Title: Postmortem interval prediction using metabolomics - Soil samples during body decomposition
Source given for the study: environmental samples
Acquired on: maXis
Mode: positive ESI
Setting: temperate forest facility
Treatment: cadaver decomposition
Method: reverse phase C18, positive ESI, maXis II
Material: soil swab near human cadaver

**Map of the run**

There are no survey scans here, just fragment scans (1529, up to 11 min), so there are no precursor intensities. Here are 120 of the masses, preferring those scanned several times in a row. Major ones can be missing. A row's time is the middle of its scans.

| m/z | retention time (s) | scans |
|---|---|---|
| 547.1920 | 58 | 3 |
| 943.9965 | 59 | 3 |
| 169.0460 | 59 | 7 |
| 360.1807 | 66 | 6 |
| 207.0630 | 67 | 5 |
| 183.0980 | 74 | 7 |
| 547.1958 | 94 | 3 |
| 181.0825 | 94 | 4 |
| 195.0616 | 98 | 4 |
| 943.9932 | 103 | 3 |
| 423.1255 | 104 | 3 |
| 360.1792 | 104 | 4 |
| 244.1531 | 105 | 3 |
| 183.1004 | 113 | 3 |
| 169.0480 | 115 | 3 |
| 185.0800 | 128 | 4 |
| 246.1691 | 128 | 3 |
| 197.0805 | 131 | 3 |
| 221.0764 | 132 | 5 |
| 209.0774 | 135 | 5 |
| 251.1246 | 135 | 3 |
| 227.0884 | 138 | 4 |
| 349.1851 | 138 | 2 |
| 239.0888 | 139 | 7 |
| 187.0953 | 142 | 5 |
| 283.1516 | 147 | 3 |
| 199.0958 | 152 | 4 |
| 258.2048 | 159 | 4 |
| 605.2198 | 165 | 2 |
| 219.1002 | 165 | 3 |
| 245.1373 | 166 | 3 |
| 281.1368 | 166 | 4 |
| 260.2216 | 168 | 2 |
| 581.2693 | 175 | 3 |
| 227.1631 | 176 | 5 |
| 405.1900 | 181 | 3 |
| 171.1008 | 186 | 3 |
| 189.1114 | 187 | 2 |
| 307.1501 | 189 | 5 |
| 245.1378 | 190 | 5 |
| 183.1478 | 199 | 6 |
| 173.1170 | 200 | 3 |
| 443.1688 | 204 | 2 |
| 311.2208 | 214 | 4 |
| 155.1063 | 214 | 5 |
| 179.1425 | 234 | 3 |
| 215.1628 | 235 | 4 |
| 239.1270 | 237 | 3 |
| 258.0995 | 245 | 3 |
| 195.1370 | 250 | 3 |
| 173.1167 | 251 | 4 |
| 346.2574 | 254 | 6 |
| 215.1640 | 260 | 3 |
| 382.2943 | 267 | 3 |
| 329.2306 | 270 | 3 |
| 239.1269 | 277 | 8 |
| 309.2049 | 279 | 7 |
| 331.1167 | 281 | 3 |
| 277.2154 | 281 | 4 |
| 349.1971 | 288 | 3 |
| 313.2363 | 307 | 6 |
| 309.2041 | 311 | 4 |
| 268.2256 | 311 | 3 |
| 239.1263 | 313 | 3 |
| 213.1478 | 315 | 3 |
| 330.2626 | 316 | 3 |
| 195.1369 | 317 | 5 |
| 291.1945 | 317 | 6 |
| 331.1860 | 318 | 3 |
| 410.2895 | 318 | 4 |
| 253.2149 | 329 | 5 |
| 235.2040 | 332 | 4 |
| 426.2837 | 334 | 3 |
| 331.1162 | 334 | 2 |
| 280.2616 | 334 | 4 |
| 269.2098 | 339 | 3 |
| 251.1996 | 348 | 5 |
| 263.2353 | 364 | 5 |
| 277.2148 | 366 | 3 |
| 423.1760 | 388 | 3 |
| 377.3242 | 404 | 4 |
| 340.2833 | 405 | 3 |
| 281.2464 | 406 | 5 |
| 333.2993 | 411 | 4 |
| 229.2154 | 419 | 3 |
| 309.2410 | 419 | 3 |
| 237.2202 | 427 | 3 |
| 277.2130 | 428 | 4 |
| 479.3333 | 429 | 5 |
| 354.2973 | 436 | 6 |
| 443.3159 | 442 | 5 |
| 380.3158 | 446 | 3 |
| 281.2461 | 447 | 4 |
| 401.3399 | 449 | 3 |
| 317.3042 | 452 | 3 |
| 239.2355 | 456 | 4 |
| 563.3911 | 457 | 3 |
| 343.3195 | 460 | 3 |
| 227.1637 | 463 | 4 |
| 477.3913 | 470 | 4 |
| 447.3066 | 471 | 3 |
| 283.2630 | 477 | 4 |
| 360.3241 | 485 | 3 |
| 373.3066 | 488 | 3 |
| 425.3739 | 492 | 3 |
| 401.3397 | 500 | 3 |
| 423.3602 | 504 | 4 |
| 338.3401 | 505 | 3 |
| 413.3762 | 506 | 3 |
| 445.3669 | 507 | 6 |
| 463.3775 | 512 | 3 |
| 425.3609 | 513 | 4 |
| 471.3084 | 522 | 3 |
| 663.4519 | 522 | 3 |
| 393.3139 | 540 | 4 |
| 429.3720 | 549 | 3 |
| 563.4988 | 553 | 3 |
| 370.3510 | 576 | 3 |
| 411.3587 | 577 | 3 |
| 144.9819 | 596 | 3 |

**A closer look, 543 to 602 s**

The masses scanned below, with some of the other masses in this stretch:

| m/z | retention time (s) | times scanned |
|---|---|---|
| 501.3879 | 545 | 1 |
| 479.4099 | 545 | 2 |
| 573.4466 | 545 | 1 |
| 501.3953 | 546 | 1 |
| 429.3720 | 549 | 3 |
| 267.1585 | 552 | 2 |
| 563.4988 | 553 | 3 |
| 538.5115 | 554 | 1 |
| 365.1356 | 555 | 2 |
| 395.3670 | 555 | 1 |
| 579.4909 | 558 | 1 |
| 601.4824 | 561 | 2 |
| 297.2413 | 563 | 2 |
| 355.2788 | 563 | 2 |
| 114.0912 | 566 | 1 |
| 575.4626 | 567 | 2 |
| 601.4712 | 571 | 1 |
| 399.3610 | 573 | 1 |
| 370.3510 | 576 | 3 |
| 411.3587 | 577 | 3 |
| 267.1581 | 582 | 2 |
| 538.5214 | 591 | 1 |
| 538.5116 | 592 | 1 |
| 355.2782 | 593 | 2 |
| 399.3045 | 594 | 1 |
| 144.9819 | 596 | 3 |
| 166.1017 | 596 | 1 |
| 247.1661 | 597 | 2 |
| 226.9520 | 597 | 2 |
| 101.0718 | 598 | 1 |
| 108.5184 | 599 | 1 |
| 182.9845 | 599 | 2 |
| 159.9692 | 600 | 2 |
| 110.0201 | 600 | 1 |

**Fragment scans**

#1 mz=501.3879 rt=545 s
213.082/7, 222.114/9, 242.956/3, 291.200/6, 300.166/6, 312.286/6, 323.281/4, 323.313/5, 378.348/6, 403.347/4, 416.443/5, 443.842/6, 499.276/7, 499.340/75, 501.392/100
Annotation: Ion formula probably C30H54NaO4+. Another ion of the same compound would help confirm this.

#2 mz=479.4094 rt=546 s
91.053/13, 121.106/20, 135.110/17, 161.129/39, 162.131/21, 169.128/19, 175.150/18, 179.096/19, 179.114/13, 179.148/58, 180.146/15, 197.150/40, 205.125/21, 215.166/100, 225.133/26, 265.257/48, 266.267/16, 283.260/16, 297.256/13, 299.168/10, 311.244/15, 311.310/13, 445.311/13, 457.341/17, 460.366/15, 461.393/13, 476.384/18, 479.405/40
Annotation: Ion formula probably C30H55O4+. A better scan would help confirm this. Some main peaks are unassigned, so the spectrum may be mixed.

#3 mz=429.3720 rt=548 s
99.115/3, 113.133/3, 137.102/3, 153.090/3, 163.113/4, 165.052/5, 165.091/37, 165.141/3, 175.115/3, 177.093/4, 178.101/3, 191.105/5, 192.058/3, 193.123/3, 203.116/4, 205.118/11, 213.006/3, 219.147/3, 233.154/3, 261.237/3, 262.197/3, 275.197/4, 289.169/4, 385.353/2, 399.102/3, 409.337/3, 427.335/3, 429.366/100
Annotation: Formula candidates: C29H49O2+, score 0.57; C24H49N2O4+, score 0.08. Under C29H49O2+: assigned product ions: 233.154 C15H21O2+, 193.123 C12H17O2+, 191.105 C12H15O2+, 165.091 C10H13O2+, 163.113 C11H15O+, 153.090 C9H13O2+, 113.133 C8H17+, 99.115 C7H15+.

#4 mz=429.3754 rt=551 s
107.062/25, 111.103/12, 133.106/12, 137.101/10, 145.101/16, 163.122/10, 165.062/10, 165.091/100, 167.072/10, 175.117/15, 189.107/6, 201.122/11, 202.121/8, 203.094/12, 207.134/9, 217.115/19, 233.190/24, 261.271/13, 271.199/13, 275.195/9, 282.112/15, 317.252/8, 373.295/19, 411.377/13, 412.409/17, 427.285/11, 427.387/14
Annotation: Ion formula probably C29H49O2+. A better scan would help confirm this.

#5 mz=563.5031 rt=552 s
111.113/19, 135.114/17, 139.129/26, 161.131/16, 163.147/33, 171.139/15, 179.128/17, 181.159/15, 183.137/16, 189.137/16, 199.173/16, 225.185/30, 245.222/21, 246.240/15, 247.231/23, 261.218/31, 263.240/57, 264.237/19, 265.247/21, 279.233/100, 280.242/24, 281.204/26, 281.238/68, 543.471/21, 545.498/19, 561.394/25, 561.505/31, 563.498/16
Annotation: Ion formula probably C36H67O4+. Some main peaks are unassigned, so the spectrum may be mixed.

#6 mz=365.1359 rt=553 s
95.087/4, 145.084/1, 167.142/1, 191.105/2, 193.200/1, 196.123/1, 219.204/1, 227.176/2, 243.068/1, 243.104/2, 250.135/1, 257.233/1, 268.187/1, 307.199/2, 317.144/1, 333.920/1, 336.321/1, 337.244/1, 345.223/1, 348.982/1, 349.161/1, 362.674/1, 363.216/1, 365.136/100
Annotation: Composition C20H22NaO5+; not identified further. Another ion of the same compound would help confirm this.

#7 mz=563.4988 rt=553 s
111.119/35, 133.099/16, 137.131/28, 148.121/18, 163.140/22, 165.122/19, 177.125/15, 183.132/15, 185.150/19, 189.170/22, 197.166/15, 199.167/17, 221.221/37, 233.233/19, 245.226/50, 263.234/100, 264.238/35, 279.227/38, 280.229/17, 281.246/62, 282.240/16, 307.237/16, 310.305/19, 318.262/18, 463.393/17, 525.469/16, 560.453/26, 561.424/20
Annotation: Ion formula probably C36H67O4+. A better scan would help confirm this. Some main peaks are unassigned, so the spectrum may be mixed.

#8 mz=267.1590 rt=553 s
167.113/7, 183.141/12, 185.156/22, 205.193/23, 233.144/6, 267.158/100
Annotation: Ion formula probably C15H23O4+. A better scan would help confirm this.

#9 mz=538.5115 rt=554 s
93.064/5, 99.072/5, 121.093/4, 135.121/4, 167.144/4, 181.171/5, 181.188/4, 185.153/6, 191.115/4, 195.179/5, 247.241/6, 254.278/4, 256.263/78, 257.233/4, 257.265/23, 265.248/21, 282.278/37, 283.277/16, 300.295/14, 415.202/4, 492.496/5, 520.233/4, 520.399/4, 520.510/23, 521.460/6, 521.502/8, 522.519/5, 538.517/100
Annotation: Formula candidates: C34H68NO3+, score 0.12.

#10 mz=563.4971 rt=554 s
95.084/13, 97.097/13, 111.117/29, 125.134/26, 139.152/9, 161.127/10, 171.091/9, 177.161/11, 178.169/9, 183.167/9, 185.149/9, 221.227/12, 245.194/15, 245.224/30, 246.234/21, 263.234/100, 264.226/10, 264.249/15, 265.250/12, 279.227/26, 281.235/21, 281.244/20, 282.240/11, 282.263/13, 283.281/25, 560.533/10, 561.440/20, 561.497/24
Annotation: Ion formula probably C36H67O4+. A better scan would help confirm this.

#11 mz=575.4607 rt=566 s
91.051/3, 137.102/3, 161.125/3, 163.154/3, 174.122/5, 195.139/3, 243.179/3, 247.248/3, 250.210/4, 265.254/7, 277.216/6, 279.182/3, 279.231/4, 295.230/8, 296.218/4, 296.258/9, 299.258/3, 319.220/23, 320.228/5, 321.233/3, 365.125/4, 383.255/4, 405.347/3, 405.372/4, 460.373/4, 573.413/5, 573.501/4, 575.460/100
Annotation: Low-mass fragments fit 174.122 C7H16N3O2+, 163.154 C6H19N4O+.

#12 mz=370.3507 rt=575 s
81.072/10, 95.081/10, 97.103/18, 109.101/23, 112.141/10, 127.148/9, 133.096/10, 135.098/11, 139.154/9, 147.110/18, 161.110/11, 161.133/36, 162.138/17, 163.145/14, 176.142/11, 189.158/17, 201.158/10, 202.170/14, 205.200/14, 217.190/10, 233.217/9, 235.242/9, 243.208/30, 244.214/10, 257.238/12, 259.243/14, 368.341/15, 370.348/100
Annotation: Low-mass fragments fit 127.148 C9H19+, 97.103 C7H13+.

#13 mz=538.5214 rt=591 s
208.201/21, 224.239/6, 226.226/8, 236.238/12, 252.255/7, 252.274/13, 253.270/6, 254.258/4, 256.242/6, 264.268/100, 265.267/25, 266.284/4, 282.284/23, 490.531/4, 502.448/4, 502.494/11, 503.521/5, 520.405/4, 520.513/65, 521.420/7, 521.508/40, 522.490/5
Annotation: Tentatively the lipid Cer 34:1;O2 (C34H67NO3, [M+H]+). A better scan would help confirm this. (p = 0.69).
Fragment ions:
224.239: C15H30N+
236.238: C16H30N+
264.268: C18H34N+
266.284: C18H36N+
502.494: C34H64NO+ loss of 2 H2O
520.513: C34H66NO2+ loss of H2O
522.490: C33H64NO3+ loss of CH4

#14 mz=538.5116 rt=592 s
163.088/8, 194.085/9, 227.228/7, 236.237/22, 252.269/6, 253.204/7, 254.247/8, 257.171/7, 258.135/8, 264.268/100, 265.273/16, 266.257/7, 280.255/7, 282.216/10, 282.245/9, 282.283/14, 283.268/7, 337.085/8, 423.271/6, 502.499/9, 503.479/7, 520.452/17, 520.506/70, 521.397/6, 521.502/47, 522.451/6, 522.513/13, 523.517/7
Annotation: Tentatively the lipid Cer 34:1;O2 (C34H67NO3, [M+H]+). A better scan would help confirm this. (p = 0.68).
Fragment ions:
236.237: C16H30N+
252.269: C17H34N+
254.247: C16H32NO+
264.268: C18H34N+
282.245: C17H32NO2+
502.499: C34H64NO+ loss of 2 H2O
503.479: C34H63O2+ loss of H2O + NH3
520.506: C34H66NO2+ loss of H2O

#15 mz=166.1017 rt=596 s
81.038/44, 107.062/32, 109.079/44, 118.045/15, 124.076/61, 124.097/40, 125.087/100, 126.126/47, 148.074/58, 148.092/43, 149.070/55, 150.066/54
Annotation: Neutral losses: H2O to 148.092.

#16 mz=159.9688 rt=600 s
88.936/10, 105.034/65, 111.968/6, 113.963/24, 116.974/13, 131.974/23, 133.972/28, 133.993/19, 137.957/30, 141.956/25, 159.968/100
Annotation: Neutral losses: CO to 131.974, CH2O2 to 113.963.

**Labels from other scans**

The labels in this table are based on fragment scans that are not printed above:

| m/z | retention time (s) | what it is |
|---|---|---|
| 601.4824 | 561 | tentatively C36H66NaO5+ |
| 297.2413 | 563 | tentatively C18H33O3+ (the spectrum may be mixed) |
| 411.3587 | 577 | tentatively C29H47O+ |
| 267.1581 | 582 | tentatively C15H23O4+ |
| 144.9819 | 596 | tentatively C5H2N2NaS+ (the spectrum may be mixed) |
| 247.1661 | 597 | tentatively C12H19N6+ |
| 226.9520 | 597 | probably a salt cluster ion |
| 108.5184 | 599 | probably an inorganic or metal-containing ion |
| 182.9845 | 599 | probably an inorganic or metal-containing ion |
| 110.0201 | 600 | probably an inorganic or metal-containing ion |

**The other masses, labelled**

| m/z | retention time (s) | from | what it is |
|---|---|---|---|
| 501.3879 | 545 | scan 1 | tentatively C30H54NaO4+ |
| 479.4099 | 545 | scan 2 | tentatively C30H55O4+ (the spectrum may be mixed) |
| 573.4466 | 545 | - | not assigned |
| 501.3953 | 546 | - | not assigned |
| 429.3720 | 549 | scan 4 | tentatively C29H49O2+ |
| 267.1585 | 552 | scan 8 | tentatively C15H23O4+ |
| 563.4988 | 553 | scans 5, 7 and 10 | tentatively C36H67O4+ (the spectrum may be mixed) |
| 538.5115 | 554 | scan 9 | not assigned |
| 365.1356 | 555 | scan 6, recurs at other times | probably C20H22NaO5+ (perhaps background, or a peak's tail) |
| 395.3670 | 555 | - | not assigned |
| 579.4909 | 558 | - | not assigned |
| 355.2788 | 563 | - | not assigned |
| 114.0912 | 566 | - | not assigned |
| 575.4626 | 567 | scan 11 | not assigned |
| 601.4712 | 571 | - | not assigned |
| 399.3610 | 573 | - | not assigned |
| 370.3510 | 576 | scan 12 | not assigned |
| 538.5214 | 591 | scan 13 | tentatively Cer 34:1;O2, C34H67NO3 [M+H]+ |
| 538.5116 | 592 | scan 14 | tentatively Cer 34:1;O2, C34H67NO3 [M+H]+ |
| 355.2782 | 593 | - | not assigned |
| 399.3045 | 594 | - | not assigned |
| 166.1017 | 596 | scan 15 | not assigned |
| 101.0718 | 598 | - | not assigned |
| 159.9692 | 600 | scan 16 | not assigned |